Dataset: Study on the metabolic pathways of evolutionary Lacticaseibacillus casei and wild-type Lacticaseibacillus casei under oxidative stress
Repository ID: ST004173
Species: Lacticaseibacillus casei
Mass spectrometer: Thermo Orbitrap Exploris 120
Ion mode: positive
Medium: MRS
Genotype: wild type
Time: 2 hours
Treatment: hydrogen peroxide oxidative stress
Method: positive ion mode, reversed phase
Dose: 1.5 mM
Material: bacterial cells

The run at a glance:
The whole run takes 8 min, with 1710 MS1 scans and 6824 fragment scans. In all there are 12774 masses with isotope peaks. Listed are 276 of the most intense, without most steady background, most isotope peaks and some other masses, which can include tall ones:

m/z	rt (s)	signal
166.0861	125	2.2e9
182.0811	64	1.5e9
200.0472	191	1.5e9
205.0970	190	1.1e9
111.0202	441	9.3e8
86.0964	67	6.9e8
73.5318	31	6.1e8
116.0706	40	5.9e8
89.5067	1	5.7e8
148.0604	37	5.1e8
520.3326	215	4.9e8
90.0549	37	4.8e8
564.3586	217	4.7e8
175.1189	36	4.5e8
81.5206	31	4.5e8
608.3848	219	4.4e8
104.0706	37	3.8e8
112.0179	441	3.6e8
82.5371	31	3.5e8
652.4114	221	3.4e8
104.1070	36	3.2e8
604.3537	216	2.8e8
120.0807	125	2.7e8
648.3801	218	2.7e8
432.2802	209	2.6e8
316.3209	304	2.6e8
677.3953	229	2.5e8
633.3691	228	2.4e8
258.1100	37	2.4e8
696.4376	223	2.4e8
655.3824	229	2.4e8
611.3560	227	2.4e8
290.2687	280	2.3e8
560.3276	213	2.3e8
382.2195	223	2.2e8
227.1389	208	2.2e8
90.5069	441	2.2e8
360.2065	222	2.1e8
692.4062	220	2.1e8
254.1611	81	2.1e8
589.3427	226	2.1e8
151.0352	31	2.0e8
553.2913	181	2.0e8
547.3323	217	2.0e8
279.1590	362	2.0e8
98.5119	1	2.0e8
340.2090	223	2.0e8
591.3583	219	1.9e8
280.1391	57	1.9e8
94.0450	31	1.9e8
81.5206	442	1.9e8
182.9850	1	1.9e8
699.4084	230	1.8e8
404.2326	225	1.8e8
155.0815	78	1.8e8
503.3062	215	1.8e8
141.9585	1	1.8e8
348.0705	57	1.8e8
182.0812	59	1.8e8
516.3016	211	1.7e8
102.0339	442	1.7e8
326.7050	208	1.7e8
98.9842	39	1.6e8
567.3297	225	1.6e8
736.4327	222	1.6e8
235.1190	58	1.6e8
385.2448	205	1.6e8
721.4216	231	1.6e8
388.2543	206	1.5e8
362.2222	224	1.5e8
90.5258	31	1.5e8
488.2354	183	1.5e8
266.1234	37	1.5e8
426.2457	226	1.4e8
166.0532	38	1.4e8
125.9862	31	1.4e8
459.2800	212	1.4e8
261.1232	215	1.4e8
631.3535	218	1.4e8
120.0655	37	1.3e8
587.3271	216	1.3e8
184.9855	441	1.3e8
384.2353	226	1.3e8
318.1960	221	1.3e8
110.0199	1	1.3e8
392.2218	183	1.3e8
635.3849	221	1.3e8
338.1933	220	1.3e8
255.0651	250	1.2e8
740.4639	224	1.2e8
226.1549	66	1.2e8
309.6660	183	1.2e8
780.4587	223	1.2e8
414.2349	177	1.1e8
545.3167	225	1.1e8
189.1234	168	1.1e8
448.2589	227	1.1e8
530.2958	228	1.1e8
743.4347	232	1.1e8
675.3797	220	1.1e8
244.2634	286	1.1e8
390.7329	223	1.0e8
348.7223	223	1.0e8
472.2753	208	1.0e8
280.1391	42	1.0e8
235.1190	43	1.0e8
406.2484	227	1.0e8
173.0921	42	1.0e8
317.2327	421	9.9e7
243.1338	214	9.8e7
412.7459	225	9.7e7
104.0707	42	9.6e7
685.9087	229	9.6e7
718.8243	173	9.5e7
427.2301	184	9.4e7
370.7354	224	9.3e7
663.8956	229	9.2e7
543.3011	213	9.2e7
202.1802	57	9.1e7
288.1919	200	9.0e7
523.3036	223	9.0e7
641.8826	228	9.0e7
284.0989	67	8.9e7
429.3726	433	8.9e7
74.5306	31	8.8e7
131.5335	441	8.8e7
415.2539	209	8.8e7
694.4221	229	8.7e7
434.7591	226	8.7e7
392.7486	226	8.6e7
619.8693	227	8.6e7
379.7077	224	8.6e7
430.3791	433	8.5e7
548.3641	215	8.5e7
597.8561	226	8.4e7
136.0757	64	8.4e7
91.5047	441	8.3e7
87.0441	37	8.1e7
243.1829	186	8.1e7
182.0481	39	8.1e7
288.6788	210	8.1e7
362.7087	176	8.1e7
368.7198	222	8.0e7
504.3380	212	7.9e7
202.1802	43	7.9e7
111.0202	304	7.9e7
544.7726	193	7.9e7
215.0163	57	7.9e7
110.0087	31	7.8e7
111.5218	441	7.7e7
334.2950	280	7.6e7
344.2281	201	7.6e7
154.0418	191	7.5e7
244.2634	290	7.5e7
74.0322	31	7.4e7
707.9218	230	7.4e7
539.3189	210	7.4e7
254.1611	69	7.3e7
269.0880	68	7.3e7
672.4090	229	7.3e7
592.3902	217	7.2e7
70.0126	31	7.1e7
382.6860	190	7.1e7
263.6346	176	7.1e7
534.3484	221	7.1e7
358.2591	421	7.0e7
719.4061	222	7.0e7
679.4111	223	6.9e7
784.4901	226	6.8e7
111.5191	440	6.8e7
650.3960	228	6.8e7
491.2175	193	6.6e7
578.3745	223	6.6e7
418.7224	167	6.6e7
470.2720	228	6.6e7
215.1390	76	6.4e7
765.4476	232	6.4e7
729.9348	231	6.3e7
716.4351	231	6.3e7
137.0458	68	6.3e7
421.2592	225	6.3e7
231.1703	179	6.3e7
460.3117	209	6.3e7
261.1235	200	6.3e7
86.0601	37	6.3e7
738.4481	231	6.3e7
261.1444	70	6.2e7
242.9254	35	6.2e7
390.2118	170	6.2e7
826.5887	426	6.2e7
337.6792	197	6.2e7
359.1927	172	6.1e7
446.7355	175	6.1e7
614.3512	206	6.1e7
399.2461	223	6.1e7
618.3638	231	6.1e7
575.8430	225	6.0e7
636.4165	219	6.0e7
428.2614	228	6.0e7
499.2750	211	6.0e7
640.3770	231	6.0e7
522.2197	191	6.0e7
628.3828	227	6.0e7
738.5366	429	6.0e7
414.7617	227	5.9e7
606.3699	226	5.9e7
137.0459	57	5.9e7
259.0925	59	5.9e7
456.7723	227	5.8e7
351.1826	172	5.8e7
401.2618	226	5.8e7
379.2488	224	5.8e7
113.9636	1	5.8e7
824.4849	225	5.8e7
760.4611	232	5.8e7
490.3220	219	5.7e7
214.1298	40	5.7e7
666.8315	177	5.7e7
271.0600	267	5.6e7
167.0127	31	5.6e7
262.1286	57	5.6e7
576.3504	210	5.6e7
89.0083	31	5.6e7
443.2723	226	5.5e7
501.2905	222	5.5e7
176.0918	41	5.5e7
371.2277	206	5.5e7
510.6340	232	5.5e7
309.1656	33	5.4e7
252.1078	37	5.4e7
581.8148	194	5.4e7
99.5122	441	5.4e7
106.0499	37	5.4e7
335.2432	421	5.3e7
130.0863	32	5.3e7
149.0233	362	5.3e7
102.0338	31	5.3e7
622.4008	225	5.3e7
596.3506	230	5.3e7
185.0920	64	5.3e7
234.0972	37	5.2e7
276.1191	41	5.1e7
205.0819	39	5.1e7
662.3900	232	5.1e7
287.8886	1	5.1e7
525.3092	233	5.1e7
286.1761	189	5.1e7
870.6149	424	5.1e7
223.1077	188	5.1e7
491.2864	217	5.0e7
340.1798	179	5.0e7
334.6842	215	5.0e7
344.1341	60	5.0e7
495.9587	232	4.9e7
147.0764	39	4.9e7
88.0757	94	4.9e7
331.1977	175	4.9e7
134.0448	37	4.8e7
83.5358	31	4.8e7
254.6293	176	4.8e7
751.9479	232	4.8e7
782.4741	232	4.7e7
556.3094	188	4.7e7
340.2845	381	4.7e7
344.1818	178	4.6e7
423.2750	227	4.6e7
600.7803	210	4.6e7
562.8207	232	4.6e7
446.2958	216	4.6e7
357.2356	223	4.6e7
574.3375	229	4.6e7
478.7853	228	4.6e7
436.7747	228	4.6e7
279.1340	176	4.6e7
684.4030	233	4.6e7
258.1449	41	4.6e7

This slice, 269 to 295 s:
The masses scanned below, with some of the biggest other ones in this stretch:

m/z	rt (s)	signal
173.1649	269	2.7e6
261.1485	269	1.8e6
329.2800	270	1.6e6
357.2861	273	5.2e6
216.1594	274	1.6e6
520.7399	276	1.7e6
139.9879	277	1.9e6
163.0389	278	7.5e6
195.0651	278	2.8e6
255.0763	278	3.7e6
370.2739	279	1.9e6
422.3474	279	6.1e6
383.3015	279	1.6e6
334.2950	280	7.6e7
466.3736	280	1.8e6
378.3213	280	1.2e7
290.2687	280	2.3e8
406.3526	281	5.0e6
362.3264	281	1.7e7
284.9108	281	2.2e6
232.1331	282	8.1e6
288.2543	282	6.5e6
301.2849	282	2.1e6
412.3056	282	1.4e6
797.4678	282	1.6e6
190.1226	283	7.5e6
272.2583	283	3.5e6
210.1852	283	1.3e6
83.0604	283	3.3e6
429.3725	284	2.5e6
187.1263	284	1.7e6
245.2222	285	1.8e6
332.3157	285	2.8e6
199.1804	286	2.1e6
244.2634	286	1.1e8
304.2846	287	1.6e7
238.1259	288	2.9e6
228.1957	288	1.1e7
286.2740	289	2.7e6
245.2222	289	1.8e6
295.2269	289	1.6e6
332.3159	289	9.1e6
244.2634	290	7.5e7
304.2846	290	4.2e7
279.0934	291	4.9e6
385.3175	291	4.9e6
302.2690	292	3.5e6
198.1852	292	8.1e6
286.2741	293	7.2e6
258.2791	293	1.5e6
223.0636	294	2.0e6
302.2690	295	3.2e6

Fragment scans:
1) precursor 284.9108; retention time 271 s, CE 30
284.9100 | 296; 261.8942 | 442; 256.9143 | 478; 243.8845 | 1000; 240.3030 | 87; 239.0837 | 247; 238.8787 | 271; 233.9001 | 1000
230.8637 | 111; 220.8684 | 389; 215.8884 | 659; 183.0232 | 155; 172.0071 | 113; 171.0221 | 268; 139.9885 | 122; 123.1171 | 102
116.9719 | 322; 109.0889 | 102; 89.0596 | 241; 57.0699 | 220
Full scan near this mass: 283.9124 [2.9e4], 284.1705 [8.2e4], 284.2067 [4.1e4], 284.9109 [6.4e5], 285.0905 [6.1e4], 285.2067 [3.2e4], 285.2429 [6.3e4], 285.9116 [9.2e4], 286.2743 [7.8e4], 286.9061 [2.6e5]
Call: Likely inorganic or metal-containing ion. Confidence 0.80.

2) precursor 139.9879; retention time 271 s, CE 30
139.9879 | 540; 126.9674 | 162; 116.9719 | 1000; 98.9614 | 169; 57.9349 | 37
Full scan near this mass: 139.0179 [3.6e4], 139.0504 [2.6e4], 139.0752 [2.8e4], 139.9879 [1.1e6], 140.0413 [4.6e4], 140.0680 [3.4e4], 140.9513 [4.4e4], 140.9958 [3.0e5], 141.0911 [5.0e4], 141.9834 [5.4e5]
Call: Likely inorganic or metal-containing ion. Confidence 0.80.

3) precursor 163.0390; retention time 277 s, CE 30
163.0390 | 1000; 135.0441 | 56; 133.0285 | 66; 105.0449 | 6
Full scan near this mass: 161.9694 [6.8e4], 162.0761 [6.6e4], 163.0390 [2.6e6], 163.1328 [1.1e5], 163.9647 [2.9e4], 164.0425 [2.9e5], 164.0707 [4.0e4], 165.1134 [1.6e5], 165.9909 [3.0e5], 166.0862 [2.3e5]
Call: The ion is C9H7O3+. Confidence 0.98.
Fragment ions: 163.0390 C9H7O3+ precursor; 135.0441 C8H7O2+ (CO lost); 133.0285 C8H5O2+ (CH2O lost)
Structure candidates, most likely first: 3-hydroxy-4-methoxy-3H-2-benzofuran-1-one, COc1cccc2c1C(O)OC2=O as [M+H-H2O]+: 0.12; 2-ethynyl-5-methoxycyclohexa-2,5-diene-1,4-dione, C#CC1=CC(=O)C(OC)=CC1=O as [M+H]+: 0.04; 7H-chromene-5,6-dione, O=C1CC=C2OC=CC=C2C1=O as [M+H]+: 0.04; other: 0.80

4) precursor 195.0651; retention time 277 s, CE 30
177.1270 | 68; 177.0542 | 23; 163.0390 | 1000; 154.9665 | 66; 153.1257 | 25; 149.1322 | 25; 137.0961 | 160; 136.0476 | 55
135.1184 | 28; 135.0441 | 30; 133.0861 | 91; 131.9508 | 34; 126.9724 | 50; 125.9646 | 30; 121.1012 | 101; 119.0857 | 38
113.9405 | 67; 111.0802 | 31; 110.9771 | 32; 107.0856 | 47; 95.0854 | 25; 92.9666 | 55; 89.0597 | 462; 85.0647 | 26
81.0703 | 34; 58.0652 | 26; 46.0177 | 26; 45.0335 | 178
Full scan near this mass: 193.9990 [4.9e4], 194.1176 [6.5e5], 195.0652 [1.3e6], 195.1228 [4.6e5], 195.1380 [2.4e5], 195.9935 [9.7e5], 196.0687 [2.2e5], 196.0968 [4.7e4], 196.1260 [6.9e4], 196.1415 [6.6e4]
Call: Likely formula C10H10O4 ([M+H]+, ion C10H11O4+). Confidence 0.99.
Fragment ions: 163.0390 C9H7O3+ (CH4O lost); 107.0856 C8H11+ (C2O4 lost); 45.0335 C2H5O+ (C8H6O3 lost)

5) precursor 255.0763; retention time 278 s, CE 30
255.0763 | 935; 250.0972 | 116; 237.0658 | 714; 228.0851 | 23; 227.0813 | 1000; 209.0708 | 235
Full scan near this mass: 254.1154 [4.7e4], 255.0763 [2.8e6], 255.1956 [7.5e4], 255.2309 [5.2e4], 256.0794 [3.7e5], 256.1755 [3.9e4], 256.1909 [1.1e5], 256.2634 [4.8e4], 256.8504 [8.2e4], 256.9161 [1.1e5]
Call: Likely formula C14H10N2O3 ([M+H]+, ion C14H11N2O3+). Confidence 1.00.
Fragment ions: 255.0763 C14H11N2O3+ precursor; 237.0658 C14H9N2O2+ (H2O lost); 227.0813 C13H11N2O2+ (CO lost); 209.0708 C13H9N2O+ (CH2O2 lost)
Structure candidates for C14H10N2O3 [M+H]+, most likely first: 9H-Pyrido(3,4-b)indole-3-carboxylic acid, 1-acetyl-, CC(=O)c1nc(C(=O)O)cc2c1[nH]c1ccccc12: 0.18; other: 0.82

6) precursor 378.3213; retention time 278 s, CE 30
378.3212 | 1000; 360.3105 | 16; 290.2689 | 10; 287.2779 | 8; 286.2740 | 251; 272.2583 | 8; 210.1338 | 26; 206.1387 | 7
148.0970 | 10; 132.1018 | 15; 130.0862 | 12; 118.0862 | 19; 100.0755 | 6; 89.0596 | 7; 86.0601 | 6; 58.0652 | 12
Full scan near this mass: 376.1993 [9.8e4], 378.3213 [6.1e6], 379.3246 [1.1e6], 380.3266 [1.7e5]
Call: The ion is C20H44NO5+. Confidence 0.97.
Fragment ions: 378.3212 C20H44NO5+ precursor; 360.3105 C20H42NO4+ (H2O lost); 286.2740 C17H36NO2+ (C3H8O3 lost); 210.1338 C8H20NO5+ (C12H24 lost); 132.1018 C6H14NO2+; 130.0862 C6H12NO2+; 118.0862 C5H12NO2+; 58.0652 C3H8N+
Structure candidates for C20H44NO5 [M]+, most likely first: CCCCCCCCCCCC[N+](CCO)(CC(O)CO)CC(O)CO (in silico): 0.20; other: 0.80

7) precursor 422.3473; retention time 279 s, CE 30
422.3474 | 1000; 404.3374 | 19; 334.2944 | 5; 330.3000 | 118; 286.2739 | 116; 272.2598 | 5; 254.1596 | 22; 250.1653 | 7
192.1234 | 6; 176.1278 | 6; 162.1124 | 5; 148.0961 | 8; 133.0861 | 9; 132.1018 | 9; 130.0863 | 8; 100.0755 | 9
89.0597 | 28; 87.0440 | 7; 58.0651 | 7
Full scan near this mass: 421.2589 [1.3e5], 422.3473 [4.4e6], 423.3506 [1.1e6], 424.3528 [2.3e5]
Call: The ion is C22H48NO6+. Confidence 0.97.
Fragment ions: 422.3474 C22H48NO6+ precursor; 404.3374 C22H46NO5+ (H2O lost); 334.2944 C18H40NO4+ (C4H8O2 lost); 330.3000 C19H40NO3+ (C3H8O3 lost); 286.2739 C17H36NO2+ (C5H12O4 lost); 254.1596 C10H24NO6+ (C12H24 lost); 250.1653 C11H24NO5+ (C11H24O lost); 192.1234 C8H18NO4+; 176.1278 C8H18NO3+; 162.1124 C7H16NO3+; 148.0961 C6H14NO3+; 132.1018 C6H14NO2+; 130.0863 C6H12NO2+; 100.0755 C5H10NO+; 87.0440 C4H7O2+; 58.0651 C3H8N+
Structure candidates for C22H48NO6 [M]+, most likely first: CCCCCCCCCCCC[N+](CCOCCO)(CC(O)CO)CC(O)CO (in silico): 0.16; other: 0.84

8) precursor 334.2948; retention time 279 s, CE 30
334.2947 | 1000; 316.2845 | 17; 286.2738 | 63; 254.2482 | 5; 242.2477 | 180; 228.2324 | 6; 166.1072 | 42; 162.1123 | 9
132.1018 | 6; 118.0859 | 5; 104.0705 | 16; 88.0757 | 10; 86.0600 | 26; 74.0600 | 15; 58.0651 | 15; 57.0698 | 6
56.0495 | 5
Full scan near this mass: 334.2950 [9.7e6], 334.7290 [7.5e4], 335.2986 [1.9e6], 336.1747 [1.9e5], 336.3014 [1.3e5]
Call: Likely formula C18H39NO4 ([M+H]+, ion C18H40NO4+). Confidence 0.94. Likely class: Organonitrogen compounds.
Fragment ions: 334.2947 C18H40NO4+ precursor; 316.2845 C18H38NO3+ (H2O lost); 286.2738 C17H36NO2+ (CH4O2 lost); 242.2477 C15H32NO+ (C3H8O3 lost); 166.1072 C6H16NO4+ (C12H24 lost); 162.1123 C7H16NO3+ (C11H24O lost); 104.0705 C4H10NO2+; 88.0757 C4H10NO+; 86.0600 C4H8NO+; 74.0600 C3H8NO+; 58.0651 C3H8N+
Structure candidates for C18H39NO4 [M+H]+, most likely first: CCCCCCCCCCCC[N+]([O-])(CCO)CCOCCO (in silico): 0.12; 3-[2,3-dihydroxypropyl(dodecyl)amino]propane-1,2-diol, CCCCCCCCCCCCN(CC(O)CO)CC(O)CO: 0.11; other: 0.77

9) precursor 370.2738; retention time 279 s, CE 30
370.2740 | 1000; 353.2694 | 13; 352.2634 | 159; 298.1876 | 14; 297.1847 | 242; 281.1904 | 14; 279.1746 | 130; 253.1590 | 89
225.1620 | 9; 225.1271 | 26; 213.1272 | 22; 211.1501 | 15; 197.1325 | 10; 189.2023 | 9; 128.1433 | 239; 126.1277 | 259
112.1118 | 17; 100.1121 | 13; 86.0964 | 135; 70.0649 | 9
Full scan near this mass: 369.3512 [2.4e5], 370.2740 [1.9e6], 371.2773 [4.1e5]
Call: Ion formula probably C24H36NO2+. Confidence 0.76.
Fragment ions: 370.2740 C24H36NO2+ precursor; 352.2634 C24H34NO+ (H2O lost); 297.1847 C20H25O2+ (C4H11N lost); 281.1904 C20H25O+ (C4H11NO lost); 253.1590 C18H21O+ (C6H15NO lost); 225.1271 C16H17O+ (C8H19NO lost); 213.1272 C15H17O+ (C9H19NO lost); 197.1325 C15H17+ (C9H19NO2 lost); 128.1433 C8H18N+; 126.1277 C8H16N+; 112.1118 C7H14N+; 100.1121 C6H14N+; 86.0964 C5H12N+

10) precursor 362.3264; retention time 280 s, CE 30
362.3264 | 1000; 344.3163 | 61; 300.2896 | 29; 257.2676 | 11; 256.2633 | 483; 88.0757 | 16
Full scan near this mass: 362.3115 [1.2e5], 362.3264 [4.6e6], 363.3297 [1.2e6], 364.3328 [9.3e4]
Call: Likely formula C20H43NO4 ([M+H]+, ion C20H44NO4+). Confidence 0.98.
Fragment ions: 362.3264 C20H44NO4+ precursor; 344.3163 C20H42NO3+ (H2O lost); 300.2896 C18H38NO2+ (C2H6O2 lost); 256.2633 C16H34NO+ (C4H10O3 lost)
Structure candidates for C20H43NO4 [M+H]+, most likely first: CCCCCCCCCCCCN(CCO)CCOCCOCCO (in silico): 0.15; CCCCCCCCCCCCN(CCOCCO)CCOCCO: 0.06; other: 0.79

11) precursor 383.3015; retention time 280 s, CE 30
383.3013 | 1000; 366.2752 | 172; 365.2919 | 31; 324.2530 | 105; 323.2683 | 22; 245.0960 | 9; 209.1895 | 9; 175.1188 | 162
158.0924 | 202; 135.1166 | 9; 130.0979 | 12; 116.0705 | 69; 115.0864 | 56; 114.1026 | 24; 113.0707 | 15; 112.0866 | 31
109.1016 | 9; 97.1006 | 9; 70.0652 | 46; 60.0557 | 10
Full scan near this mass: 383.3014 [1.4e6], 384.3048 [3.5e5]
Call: Likely formula C20H38N4O3 ([M+H]+, ion C20H39N4O3+). Confidence 0.99. Likely class: Carboxylic acids and derivatives.
Fragment ions: 383.3013 C20H39N4O3+ precursor; 366.2752 C20H36N3O3+ (NH3 lost); 365.2919 C20H37N4O2+ (H2O lost); 324.2530 C19H34NO3+ (CH5N3 lost); 323.2683 C19H35N2O2+ (CH4N2O lost); 209.1895 C14H25O+ (C6H14N4O2 lost); 175.1188 C6H15N4O2+; 158.0924 C6H12N3O2+; 135.1166 C10H15+; 130.0979 C5H12N3O+; 116.0705 C5H10NO2+; 115.0864 C5H11N2O+; 114.1026 C5H12N3+; 113.0707 C5H9N2O+; 112.0866 C5H10N3+; 109.1016 C8H13+; 97.1006 C7H13+; 70.0652 C4H8N+

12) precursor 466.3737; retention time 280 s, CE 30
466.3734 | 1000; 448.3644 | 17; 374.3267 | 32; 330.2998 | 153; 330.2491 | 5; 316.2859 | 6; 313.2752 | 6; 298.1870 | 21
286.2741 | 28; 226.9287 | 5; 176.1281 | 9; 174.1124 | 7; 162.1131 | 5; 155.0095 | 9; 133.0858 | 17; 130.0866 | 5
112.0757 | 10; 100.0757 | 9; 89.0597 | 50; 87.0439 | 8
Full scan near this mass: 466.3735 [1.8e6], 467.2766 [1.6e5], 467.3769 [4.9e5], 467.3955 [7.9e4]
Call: The ion is C24H52NO7+. Confidence 0.94.
Fragment ions: 466.3734 C24H52NO7+ precursor; 448.3644 C24H50NO6+ (H2O lost); 374.3267 C21H44NO4+ (C3H8O3 lost); 330.2998 C19H40NO3+ (C5H12O4 lost); 298.1870 C12H28NO7+ (C12H24 lost); 286.2741 C17H36NO2+ (C7H16O5 lost); 176.1281 C8H18NO3+; 174.1124 C8H16NO3+; 112.0757 C6H10NO+; 100.0757 C5H10NO+; 87.0439 C4H7O2+

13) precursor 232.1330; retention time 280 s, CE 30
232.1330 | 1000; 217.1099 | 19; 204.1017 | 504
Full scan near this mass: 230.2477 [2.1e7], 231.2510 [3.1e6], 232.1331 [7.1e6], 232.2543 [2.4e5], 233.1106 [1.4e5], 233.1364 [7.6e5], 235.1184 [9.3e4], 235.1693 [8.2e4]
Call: The ion is C14H18NO2+. Confidence 0.99.
Fragment ions: 232.1330 C14H18NO2+ precursor; 204.1017 C12H14NO2+ (C2H4 lost)

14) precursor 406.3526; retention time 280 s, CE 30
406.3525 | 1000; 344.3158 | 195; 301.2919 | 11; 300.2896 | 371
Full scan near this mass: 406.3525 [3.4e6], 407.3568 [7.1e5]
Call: The ion is C22H48NO5+. Confidence 0.99. Likely class: Organonitrogen compounds.
Fragment ions: 406.3525 C22H48NO5+ precursor; 344.3158 C20H42NO3+ (C2H6O2 lost); 300.2896 C18H38NO2+ (C4H10O3 lost)

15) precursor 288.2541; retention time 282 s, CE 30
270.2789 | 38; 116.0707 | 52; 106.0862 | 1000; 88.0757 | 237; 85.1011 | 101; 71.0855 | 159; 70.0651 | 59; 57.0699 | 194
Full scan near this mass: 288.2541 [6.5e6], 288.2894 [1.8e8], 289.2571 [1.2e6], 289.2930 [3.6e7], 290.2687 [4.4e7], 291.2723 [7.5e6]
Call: Formula C16H33NO3, ion [M+H]+. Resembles Lauryl diethanolamide (CCCCCCCCCCCC(=O)N(CCO)CCO) but not peak for peak; possibly an isomer. Branching and double-bond position are not determined by this spectrum. Class: Fatty Acyls.
Fragment ions: 106.0862 C4H12NO2+ (C12H22O lost); 88.0757 C4H10NO+; 85.1011 C6H13+; 71.0855 C5H11+; 70.0651 C4H8N+; 57.0699 C4H9+

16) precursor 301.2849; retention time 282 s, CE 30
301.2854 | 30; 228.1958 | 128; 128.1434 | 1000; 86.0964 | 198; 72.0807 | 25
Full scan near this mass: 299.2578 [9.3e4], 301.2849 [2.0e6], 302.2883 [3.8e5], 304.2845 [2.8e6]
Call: Likely formula C17H36N2O2 ([M+H]+, ion C17H37N2O2+). Confidence 0.97. Likely class: Carboxylic acids and derivatives.
Fragment ions: 301.2854 C17H37N2O2+ precursor; 228.1958 C13H26NO2+ (C4H11N lost); 128.1434 C8H18N+ (C9H19NO2 lost); 86.0964 C5H12N+

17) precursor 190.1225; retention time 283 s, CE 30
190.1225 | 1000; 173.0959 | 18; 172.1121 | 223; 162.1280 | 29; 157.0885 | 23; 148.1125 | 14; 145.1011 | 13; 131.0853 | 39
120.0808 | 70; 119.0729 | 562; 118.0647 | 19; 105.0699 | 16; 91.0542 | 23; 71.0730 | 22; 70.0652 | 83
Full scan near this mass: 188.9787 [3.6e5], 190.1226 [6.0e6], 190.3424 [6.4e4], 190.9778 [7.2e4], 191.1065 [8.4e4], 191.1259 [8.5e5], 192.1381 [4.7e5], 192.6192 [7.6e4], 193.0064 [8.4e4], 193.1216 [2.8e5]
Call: The ion is C12H16NO+. Confidence 0.99.
Fragment ions: 190.1225 C12H16NO+ precursor; 172.1121 C12H14N+ (H2O lost); 162.1280 C11H16N+ (CO lost); 131.0853 C10H11+ (C2H5NO lost); 120.0808 C8H10N+ (C4H6O lost); 119.0729 C8H9N+•; 91.0542 C7H7+ (C5H9NO lost); 70.0652 C4H8N+ (C8H8O lost)
Structure candidates for C12H17NO2 [M+H-H2O]+, most likely first: CC(=O)C(C)NCC(O)c1ccccc1 (in silico): 0.16; other: 0.84

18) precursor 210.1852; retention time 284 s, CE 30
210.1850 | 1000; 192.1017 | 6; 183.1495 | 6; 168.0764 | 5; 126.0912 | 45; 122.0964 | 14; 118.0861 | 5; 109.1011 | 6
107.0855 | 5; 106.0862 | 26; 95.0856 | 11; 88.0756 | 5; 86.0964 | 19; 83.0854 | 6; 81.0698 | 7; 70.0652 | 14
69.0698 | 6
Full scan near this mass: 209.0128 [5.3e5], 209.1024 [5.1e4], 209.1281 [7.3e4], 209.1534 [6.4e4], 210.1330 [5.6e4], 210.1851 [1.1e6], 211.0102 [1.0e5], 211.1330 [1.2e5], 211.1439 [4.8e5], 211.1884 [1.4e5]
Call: The ion is C13H24NO+. Confidence 0.98.
Fragment ions: 210.1850 C13H24NO+ precursor; 126.0912 C7H12NO+ (C6H12 lost); 122.0964 C8H12N+ (C5H12O lost); 109.1011 C8H13+ (C5H11NO lost); 107.0855 C8H11+ (C5H13NO lost); 95.0856 C7H11+ (C6H13NO lost); 88.0756 C4H10NO+ (C9H14 lost); 86.0964 C5H12N+ (C8H12O lost); 83.0854 C6H11+ (C7H13NO lost); 81.0698 C6H9+ (C7H15NO lost); 70.0652 C4H8N+ (C9H16O lost); 69.0698 C5H9+ (C8H15NO lost)

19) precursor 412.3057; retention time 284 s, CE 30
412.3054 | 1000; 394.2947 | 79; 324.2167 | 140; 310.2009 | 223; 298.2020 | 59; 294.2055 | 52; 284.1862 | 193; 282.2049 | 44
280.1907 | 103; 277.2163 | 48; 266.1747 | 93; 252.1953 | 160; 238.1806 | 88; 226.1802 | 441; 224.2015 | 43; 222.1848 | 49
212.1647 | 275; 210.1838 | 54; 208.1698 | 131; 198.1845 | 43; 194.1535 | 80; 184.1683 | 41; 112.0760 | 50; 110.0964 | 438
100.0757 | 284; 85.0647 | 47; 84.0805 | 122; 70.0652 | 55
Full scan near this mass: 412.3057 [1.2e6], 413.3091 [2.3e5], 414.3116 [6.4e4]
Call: Ion formula probably C23H42NO5+. Confidence 0.82.
Fragment ions: 412.3054 C23H42NO5+ precursor; 394.2947 C23H40NO4+ (H2O lost); 324.2167 C18H30NO4+ (C5H12O lost); 310.2009 C17H28NO4+ (C6H14O lost); 298.2020 C16H28NO4+ (C7H14O lost); 294.2055 C17H28NO3+ (C6H14O2 lost); 284.1862 C15H26NO4+ (C8H16O lost); 280.1907 C16H26NO3+ (C7H16O2 lost); 277.2163 C18H29O2+ (C5H13NO3 lost); 266.1747 C15H24NO3+ (C8H18O2 lost); 252.1953 C15H26NO2+ (C8H16O3 lost); 238.1806 C14H24NO2+ (C9H18O3 lost); 226.1802 C13H24NO2+ (C10H18O3 lost); 224.2015 C14H26NO+ (C9H16O4 lost); 222.1848 C14H24NO+ (C9H18O4 lost); 212.1647 C12H22NO2+; 208.1698 C13H22NO+; 198.1845 C12H24NO+; 194.1535 C12H20NO+; 112.0760 C6H10NO+; 110.0964 C7H12N+; 100.0757 C5H10NO+; 85.0647 C5H9O+; 84.0805 C5H10N+; 70.0652 C4H8N+

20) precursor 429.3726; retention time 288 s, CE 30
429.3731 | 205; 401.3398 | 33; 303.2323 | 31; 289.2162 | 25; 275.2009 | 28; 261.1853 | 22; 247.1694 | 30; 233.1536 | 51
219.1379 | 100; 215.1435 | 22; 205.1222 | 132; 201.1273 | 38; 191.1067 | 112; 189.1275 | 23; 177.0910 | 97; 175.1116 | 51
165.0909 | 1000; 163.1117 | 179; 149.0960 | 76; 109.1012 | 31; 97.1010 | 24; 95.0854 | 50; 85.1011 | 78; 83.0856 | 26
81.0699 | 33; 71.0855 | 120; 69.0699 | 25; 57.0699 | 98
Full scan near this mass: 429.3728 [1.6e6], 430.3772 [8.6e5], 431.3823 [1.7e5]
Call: The ion is C29H49O2+. Confidence 0.99. Likely class: Prenol lipids.
Fragment ions: 429.3731 C29H49O2+ precursor; 233.1536 C15H21O2+ (C14H28 lost); 219.1379 C14H19O2+; 205.1222 C13H17O2+; 191.1067 C12H15O2+; 177.0910 C11H13O2+; 175.1116 C12H15O+; 165.0909 C10H13O2+; 163.1117 C11H15O+; 149.0960 C10H13O+; 95.0854 C7H11+; 85.1011 C6H13+; 71.0855 C5H11+; 57.0699 C4H9+

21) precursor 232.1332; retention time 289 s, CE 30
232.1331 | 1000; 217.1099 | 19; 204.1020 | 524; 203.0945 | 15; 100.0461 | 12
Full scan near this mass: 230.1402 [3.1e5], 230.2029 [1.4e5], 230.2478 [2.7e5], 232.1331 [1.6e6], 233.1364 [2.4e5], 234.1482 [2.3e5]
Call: The ion is C14H18NO2+. Confidence 0.99.
Fragment ions: 232.1331 C14H18NO2+ precursor; 204.1020 C12H14NO2+ (C2H4 lost)

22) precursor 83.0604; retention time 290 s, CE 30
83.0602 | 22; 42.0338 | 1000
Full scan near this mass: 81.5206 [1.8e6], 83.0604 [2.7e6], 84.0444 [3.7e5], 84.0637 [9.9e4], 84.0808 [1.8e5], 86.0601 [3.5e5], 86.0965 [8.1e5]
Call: The ion is C4H7N2+. May be an in-source fragment. Confidence 0.99.
Fragment ions: 83.0602 C4H7N2+ precursor; 42.0338 C2H4N+ (C2H3N lost)

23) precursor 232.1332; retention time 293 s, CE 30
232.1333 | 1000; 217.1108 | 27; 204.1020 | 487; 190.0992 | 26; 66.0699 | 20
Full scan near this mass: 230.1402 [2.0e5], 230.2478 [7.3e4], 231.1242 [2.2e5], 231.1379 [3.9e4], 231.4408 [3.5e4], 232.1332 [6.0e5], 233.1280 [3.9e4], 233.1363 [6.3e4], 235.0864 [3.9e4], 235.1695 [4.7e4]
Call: The ion is C14H18NO2+. Confidence 0.99.
Fragment ions: 232.1333 C14H18NO2+ precursor; 204.1020 C12H14NO2+ (C2H4 lost)

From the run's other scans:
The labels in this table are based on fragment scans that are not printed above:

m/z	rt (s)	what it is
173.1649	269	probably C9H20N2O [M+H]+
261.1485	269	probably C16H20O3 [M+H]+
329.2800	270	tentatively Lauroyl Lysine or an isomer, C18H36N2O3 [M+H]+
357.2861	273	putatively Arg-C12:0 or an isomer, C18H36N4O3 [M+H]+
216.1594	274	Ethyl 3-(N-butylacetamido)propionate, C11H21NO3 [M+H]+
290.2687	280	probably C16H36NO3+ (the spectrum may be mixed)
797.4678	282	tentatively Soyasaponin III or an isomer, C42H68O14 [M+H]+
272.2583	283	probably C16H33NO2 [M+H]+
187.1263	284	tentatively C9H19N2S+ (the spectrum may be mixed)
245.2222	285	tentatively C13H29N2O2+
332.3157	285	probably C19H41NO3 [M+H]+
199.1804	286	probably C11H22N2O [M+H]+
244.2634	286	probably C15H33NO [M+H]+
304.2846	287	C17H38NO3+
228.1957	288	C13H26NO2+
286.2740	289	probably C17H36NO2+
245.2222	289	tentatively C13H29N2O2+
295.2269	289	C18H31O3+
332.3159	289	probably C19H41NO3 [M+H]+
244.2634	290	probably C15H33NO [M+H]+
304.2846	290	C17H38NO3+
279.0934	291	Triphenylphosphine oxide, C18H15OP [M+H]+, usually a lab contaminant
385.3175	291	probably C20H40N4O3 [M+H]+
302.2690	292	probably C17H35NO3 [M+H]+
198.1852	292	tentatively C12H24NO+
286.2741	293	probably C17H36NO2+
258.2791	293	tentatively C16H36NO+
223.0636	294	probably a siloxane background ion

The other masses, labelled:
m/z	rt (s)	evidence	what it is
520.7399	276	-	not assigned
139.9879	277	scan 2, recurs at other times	probably an inorganic or metal-containing ion (perhaps background, or a peak's tail)
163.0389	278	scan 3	C9H7O3+
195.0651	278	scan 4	probably C10H10O4 [M+H]+
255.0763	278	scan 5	probably C14H10N2O3 [M+H]+
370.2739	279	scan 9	tentatively C24H36NO2+
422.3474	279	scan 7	C22H48NO6+
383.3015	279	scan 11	probably C20H38N4O3 [M+H]+
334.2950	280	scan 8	probably C18H39NO4 [M+H]+
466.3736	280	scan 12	C24H52NO7+
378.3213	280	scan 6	C20H44NO5+
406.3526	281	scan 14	C22H48NO5+
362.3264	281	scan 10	probably C20H43NO4 [M+H]+
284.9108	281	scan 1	probably an inorganic or metal-containing ion
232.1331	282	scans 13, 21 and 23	C14H18NO2+
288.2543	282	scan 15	tentatively Lauryl diethanolamide or an isomer, C16H33NO3 [M+H]+, usually a lab contaminant
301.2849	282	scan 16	probably C17H36N2O2 [M+H]+
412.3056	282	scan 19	tentatively C23H42NO5+
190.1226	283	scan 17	C12H16NO+
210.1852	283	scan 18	C13H24NO+
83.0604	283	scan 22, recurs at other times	C4H7N2+ (perhaps background, or a peak's tail)
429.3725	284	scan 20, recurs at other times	C29H49O2+ (perhaps background, or a peak's tail)
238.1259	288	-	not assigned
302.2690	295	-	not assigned